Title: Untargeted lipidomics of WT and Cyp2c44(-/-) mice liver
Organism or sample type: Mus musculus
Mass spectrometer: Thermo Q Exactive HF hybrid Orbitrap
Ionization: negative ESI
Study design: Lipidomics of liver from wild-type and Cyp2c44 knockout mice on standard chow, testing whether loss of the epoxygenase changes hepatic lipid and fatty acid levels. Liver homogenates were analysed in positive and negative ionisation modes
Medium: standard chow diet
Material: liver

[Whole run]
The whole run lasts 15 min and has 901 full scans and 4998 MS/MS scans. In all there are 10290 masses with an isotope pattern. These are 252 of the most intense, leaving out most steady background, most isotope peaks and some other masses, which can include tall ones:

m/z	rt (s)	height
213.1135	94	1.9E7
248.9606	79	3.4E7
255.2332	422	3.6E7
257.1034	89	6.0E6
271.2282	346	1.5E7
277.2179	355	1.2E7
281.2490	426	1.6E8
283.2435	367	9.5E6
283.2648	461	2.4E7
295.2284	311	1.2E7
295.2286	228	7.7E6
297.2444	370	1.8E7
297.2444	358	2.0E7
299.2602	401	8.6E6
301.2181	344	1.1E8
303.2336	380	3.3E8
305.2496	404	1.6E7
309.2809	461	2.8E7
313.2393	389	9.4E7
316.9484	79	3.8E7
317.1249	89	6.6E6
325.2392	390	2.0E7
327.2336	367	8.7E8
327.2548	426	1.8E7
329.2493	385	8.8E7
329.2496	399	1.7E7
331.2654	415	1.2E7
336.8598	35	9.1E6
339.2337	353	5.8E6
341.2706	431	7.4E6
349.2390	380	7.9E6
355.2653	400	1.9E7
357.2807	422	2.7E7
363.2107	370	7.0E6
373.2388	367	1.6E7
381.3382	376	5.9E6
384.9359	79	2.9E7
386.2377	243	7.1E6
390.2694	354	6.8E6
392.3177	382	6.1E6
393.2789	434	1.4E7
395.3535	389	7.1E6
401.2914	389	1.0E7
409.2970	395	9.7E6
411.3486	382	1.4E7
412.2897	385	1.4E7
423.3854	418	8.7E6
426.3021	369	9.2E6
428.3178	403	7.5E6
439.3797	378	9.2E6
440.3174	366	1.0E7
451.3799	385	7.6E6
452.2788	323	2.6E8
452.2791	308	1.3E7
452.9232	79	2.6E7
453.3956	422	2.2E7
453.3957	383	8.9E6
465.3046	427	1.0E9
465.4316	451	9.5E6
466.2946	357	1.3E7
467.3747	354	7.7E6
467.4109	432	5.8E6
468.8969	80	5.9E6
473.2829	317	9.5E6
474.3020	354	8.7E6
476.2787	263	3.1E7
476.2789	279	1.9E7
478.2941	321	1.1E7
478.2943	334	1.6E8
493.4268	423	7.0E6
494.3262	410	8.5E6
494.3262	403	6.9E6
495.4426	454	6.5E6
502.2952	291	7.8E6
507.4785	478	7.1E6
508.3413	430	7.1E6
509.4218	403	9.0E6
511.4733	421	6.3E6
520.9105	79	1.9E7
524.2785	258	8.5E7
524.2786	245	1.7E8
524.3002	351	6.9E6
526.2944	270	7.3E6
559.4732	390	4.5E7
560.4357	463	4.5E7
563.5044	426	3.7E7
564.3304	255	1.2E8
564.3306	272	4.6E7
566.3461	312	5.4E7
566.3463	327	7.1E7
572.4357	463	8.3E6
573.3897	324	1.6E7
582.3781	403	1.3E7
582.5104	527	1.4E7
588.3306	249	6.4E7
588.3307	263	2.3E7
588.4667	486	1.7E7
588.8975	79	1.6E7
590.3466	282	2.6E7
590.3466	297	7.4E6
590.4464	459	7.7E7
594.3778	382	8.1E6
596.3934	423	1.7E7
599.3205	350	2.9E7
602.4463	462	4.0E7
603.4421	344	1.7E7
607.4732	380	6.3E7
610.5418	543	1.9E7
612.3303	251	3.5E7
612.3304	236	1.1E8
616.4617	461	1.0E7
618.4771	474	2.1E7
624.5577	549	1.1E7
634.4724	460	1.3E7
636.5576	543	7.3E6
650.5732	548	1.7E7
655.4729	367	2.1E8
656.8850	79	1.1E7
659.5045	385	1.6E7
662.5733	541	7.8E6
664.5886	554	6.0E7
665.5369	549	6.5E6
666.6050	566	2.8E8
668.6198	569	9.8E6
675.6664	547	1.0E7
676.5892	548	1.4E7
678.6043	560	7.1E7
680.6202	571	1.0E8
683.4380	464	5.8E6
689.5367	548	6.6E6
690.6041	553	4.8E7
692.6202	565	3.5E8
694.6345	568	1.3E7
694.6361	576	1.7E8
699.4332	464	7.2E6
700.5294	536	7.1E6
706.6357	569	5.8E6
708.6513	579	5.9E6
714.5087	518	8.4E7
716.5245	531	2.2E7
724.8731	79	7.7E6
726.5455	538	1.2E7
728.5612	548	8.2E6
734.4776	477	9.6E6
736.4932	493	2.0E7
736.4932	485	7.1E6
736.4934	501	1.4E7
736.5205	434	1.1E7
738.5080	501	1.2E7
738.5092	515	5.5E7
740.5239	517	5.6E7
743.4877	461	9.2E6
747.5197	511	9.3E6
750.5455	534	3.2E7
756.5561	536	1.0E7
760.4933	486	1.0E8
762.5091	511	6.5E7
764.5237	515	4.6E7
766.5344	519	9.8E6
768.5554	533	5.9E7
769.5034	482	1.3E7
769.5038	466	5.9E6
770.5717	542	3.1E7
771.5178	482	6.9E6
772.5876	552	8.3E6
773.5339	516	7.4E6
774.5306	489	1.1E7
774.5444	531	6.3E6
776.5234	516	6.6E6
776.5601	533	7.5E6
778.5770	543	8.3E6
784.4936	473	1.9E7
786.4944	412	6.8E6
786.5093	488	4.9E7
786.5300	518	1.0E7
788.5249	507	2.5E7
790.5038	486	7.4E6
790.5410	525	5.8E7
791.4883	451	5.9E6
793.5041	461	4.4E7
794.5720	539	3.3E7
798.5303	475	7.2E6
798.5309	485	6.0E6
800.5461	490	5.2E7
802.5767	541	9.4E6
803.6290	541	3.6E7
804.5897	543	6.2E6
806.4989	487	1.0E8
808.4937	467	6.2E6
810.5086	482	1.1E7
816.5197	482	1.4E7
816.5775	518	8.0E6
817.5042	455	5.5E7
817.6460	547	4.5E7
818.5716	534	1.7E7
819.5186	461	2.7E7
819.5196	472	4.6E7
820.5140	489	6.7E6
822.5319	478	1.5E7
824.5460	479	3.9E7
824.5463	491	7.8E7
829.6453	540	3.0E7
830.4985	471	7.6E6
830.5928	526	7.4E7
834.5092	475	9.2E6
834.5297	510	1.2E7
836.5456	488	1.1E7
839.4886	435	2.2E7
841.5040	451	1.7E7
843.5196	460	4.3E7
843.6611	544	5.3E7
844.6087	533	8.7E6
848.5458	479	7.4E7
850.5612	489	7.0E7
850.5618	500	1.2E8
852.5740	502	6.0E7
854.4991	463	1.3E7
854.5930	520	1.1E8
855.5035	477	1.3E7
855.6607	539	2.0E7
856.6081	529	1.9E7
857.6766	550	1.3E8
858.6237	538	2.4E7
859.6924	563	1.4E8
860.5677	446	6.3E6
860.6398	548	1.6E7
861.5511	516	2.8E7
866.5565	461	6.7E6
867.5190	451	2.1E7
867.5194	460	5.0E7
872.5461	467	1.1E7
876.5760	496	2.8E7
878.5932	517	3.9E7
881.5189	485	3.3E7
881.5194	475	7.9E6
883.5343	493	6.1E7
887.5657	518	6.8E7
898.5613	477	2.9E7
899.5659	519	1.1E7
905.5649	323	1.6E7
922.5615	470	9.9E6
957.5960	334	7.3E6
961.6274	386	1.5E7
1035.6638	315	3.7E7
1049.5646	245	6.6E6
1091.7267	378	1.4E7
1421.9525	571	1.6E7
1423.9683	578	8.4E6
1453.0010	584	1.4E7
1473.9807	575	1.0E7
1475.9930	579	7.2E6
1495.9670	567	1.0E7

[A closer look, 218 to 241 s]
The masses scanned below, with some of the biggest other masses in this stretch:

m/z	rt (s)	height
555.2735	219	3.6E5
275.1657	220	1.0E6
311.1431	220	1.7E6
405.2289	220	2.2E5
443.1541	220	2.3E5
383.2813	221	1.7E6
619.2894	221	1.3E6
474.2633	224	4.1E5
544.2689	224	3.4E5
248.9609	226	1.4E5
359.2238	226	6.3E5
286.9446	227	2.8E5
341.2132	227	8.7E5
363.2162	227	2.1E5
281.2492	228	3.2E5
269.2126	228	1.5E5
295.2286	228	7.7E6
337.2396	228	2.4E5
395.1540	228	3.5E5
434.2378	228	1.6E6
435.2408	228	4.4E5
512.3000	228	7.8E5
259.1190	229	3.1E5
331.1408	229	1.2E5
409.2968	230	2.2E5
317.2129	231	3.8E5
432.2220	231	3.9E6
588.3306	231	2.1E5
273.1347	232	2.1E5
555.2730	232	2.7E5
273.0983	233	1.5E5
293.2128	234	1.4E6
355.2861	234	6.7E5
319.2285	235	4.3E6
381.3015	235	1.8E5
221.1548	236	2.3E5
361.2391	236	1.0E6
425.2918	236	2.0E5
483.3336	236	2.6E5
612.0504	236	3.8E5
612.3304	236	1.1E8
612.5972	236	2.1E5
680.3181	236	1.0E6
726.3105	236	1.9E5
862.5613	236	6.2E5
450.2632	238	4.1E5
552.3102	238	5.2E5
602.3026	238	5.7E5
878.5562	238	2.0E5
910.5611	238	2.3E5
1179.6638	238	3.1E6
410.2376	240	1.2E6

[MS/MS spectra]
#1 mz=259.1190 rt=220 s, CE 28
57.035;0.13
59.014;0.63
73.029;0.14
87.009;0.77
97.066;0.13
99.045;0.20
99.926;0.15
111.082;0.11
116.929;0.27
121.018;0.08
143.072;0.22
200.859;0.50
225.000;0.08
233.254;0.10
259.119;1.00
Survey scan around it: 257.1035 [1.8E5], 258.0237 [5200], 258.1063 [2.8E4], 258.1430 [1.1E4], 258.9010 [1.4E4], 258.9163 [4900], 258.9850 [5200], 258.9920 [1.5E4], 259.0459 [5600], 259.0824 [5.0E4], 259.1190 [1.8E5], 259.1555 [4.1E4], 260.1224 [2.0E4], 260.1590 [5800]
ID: Composition C12H19O6-; not identified further. (p = 0.96)

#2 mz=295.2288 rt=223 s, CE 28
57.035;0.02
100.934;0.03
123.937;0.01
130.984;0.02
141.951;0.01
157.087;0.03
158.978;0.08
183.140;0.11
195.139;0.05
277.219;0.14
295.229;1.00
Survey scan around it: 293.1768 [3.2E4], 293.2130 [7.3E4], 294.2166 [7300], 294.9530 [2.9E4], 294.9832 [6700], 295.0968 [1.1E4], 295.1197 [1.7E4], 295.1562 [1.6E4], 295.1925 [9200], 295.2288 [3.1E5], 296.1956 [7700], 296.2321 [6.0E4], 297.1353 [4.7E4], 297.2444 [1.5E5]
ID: Composition C18H31O3-; not identified further. (p = 1.00) Class: Fatty Acyls.

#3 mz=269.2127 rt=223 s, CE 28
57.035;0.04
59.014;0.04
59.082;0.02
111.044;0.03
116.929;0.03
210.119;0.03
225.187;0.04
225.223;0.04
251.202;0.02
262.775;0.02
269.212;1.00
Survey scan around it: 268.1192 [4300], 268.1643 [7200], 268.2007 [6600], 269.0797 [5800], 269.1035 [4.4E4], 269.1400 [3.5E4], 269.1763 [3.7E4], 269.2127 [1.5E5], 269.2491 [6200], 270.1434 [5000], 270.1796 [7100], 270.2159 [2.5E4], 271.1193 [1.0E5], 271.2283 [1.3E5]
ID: Composition C16H29O3-; not identified further. (p = 0.93)

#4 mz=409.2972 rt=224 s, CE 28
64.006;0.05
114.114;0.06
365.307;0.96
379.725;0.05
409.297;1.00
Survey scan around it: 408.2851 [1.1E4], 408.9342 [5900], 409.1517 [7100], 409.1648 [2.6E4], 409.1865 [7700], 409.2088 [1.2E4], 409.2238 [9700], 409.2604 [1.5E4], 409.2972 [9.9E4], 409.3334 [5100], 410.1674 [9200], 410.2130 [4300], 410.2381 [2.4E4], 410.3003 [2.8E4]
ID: Neutral losses: CO2 to 365.307. Tentative composition C24H41O5-. (p = 0.89).
Candidates for C24H42O5 [M-H]-, with the chance of each: CCCCC(CC)CC1(C(=O)O)CCC2OC2C1(CC(CC)CCCC)C(=O)O (0.08) | CCCCC(CC)CC1(C(=O)O)CC2OC2CC1(CC(CC)CCCC)C(=O)O (0.04) | CCCCCCCCC1(C(=O)O)CC2OC2CC1(CCCCCCCC)C(=O)O (0.03) | other (0.85)

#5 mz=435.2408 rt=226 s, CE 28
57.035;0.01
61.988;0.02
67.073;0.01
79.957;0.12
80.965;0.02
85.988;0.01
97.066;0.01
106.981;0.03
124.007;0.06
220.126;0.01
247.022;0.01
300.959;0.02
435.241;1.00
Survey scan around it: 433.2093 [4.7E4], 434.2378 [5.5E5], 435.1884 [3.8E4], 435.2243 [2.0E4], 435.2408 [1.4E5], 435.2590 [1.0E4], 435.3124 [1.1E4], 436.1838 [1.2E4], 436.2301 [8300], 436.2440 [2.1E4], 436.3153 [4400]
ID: Composition C24H36NO4S-; not identified further. (p = 0.96) Class: Fatty Acyls. What was isolated is the M+1 isotope of that ion.

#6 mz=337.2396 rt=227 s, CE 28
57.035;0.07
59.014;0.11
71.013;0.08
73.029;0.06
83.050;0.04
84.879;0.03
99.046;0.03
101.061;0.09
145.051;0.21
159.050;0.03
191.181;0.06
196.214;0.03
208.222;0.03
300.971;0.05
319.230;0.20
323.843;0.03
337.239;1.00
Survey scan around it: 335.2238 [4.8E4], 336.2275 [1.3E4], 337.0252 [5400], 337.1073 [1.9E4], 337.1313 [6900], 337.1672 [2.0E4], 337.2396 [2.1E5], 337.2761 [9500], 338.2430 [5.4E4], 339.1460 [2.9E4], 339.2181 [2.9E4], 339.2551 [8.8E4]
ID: Neutral losses: C6H10O4 to 191.181. Composition C20H33O4-; not identified further. This scan alone may not settle the call. (p = 0.95)

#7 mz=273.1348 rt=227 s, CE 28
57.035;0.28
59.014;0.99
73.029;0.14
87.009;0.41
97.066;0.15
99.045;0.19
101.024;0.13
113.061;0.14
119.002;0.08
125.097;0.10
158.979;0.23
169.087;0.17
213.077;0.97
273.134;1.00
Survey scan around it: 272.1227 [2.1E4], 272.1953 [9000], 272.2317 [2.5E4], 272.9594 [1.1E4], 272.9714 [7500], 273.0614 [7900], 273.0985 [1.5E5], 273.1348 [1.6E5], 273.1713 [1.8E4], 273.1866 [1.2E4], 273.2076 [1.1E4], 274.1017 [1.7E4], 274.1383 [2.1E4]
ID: Composition C13H21O6-; not identified further. (p = 1.00)

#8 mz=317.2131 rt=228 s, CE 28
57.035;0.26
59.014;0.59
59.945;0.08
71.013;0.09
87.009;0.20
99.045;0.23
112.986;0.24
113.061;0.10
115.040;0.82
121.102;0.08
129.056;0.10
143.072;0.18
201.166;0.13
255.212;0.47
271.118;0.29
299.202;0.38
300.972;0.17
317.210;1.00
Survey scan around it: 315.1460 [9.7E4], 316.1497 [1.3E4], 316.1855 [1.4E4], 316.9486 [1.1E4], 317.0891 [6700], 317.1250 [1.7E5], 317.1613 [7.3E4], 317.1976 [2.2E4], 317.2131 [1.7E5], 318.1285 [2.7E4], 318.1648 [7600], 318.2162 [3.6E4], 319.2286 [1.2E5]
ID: Tentative: FA 20:5;O (C20H30O3, [M-H]-). The places of the oxygens and of any double bond are not determined. Belongs to fatty acid.

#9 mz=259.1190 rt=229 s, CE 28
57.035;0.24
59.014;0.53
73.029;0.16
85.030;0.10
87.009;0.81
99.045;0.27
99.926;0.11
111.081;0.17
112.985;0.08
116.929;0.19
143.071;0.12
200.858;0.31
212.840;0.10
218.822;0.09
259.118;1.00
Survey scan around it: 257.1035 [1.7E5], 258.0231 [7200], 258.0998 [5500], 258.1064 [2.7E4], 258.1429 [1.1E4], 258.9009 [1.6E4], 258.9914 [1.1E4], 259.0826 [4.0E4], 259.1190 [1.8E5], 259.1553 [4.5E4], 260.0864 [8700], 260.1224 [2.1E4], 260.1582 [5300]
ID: Composition C12H19O6-; not identified further. (p = 0.96)

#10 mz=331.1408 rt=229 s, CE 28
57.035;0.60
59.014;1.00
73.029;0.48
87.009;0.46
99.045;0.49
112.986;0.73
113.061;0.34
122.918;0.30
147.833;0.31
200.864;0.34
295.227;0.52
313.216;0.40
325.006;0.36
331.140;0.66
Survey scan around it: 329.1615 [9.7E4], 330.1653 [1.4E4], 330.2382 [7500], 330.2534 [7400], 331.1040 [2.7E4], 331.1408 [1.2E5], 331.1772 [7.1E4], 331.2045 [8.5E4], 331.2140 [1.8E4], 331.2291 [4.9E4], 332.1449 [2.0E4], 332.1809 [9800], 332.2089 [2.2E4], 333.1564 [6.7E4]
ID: Tentative composition C15H23O8-. (p = 0.61) The spectrum may be mixed.

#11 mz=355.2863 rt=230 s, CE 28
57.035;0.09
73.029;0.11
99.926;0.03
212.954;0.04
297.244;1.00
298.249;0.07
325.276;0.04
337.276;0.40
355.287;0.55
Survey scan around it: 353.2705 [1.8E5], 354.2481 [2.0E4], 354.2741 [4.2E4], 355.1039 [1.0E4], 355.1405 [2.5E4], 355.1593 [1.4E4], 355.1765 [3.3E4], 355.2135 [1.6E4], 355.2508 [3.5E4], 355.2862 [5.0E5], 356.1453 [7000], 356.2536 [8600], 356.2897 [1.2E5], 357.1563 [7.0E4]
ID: Composition C21H39O4-; not identified further. (p = 1.00)

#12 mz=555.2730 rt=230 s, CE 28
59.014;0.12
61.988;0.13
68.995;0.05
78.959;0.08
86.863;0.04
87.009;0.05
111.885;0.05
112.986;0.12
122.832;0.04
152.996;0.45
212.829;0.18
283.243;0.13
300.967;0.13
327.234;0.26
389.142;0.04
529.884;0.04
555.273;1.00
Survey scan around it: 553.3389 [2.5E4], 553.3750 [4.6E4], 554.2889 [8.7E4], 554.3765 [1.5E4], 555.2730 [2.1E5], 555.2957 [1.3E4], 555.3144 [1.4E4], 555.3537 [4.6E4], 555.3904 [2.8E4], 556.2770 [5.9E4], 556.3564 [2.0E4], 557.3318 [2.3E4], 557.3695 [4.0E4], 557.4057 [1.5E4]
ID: Composition C28H44O9P-; not identified further. (p = 0.99) Class: Glycerophospholipids.

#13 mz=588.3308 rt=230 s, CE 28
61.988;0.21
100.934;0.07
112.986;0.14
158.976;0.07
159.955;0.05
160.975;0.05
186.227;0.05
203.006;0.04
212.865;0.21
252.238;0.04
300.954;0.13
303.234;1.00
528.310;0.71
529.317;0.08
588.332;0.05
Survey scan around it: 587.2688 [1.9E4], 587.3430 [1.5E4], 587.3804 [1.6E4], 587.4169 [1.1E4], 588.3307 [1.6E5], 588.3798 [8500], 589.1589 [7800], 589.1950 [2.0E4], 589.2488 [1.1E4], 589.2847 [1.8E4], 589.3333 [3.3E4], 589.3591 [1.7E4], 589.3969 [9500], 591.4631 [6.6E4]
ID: lysophosphatidylcholine; LPC 20:4; C28H50NO7P; [M+HCOO]-.

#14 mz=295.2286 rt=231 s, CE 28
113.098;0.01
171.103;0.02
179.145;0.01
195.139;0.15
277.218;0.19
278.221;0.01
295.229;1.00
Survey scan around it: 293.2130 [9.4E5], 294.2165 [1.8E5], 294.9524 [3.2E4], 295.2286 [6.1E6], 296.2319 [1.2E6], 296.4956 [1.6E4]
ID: Composition C18H31O3-; not identified further. (p = 1.00)

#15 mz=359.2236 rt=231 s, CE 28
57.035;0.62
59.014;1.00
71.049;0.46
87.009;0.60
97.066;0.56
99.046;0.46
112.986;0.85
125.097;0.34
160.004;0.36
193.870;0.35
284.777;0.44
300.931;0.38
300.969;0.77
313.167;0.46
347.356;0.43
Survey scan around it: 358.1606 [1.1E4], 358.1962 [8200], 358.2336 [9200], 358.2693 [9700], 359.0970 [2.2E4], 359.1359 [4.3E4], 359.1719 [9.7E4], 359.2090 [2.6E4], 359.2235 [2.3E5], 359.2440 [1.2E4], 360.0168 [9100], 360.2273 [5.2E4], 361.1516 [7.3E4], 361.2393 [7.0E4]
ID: Composition C22H31O4-; not identified further. (p = 0.94)

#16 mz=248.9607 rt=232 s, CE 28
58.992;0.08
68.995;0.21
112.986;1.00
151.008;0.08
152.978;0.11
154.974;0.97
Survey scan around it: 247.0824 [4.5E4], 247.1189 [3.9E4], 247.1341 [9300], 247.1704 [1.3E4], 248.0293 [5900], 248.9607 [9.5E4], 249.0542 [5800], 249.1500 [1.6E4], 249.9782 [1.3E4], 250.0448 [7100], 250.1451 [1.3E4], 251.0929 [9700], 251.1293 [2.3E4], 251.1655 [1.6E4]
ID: Reads as inorganic or metal-containing ion. (p = 0.80)

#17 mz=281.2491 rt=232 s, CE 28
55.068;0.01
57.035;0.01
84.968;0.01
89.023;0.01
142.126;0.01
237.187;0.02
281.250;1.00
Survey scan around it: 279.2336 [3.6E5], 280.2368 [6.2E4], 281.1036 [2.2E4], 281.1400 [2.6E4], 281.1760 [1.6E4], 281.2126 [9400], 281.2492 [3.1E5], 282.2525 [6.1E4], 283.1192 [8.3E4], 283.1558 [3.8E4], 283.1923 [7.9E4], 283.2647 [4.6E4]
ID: Composition C18H33O2-; not identified further.

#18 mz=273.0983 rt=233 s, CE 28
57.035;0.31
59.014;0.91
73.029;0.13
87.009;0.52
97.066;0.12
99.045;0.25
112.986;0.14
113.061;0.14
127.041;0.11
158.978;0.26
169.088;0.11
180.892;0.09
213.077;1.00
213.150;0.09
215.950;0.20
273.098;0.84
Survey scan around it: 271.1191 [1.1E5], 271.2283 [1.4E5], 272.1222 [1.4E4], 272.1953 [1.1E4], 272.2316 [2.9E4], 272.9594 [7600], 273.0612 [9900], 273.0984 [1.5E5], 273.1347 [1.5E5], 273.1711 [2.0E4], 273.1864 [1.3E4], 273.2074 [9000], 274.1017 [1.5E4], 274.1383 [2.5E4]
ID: Composition C12H17O7-; not identified further. (p = 0.99)

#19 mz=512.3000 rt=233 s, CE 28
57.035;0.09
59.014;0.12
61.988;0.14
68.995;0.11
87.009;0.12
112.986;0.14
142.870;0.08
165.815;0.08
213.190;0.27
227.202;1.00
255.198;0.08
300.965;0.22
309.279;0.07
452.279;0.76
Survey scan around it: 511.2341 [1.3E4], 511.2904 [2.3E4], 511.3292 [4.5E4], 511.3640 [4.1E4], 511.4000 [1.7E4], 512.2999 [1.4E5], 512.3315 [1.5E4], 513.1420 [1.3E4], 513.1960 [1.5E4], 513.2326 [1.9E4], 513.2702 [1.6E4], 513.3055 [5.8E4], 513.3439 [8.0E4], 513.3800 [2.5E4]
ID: LPC 14:0, C22H46NO7P, [M+HCOO]-; lysophosphatidylcholine by its class-specific fragments.

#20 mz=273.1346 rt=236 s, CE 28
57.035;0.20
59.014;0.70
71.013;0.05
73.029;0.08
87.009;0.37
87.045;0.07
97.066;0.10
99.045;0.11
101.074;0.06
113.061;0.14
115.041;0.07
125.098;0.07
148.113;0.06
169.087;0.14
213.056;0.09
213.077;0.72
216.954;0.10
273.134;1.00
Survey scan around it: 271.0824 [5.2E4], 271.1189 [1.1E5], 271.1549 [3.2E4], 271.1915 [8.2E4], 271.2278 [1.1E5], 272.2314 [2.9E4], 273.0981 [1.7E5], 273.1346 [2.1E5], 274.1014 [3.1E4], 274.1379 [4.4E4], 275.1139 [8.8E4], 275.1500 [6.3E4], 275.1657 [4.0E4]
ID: Composition C13H21O6-; not identified further. (p = 1.00)

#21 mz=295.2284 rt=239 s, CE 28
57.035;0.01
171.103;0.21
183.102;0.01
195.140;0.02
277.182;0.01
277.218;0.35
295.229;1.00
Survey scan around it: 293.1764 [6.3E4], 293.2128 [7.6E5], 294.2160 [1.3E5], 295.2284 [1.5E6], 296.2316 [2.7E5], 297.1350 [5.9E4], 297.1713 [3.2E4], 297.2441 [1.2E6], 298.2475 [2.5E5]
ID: FA 18:2;O, C18H32O3, [M-H]- (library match). Class: fatty acid.

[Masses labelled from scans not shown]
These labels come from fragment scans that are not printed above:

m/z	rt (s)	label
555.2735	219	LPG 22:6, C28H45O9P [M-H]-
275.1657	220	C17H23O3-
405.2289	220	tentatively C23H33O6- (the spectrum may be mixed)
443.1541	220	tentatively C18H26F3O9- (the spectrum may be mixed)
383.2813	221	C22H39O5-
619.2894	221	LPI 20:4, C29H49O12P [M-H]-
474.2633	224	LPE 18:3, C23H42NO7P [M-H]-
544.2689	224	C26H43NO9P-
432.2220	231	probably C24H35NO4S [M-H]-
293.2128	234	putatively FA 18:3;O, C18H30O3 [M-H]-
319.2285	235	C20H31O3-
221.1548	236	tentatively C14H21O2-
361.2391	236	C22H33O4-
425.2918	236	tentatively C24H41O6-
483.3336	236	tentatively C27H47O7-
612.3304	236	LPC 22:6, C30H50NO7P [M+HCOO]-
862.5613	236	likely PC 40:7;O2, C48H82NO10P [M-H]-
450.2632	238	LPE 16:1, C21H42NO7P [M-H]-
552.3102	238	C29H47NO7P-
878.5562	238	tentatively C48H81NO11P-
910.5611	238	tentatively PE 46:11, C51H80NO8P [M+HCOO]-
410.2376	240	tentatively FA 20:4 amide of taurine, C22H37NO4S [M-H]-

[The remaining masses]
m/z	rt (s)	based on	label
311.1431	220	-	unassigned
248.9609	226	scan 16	probably an inorganic or metal-containing ion
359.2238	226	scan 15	C22H31O4-
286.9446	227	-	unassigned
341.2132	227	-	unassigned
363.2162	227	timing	probably [M-H+HCOONa]- of the molecule that gives 295.2286 (putatively FA 18:2;O)
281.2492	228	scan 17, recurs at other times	probably C18H33O2- (perhaps background, or a peak's tail)
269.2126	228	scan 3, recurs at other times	C16H29O3- (perhaps background, or a peak's tail)
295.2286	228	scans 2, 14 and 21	putatively FA 18:2;O, C18H32O3 [M-H]-
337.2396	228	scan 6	probably C20H33O4-
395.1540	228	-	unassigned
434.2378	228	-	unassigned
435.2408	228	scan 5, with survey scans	probably an isotope peak of 434.2378
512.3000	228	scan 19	LPC 14:0, C22H46NO7P [M+HCOO]-
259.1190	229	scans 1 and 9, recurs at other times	C12H19O6- (perhaps background, or a peak's tail)
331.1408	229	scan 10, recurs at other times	tentatively C15H23O8- (the spectrum may be mixed) (perhaps background, or a peak's tail)
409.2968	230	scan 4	tentatively C24H41O5-
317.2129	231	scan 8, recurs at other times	tentatively FA 20:5;O or an isomer, C20H30O3 [M-H]- (perhaps background, or a peak's tail)
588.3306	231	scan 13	LPC 20:4, C28H50NO7P [M+HCOO]-
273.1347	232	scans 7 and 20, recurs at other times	C13H21O6- (perhaps background, or a peak's tail)
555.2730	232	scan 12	C28H44O9P-
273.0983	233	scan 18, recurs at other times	C12H17O7- (perhaps background, or a peak's tail)
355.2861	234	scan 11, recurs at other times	C21H39O4- (perhaps background, or a peak's tail)
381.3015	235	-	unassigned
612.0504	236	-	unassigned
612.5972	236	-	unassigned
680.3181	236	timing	probably [M+HCOO+HCOONa]- of the molecule that gives 612.3304 (LPC 22:6)
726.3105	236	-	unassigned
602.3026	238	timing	probably [M+Cl]- of the molecule that gives 612.3304 (LPC 22:6)
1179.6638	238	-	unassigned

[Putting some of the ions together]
- At 228 s, 2 masses probably come from one molecule, putatively FA 18:2;O (C18H32O3): 295.2286 [M-H]- and 363.2162 [M-H+HCOONa]-.
- At 236 s, 3 masses probably come from one molecule, LPC 22:6 (C30H50NO7P): 612.3304 [M+HCOO]-, 602.3026 [M+Cl]- and 680.3181 [M+HCOO+HCOONa]-.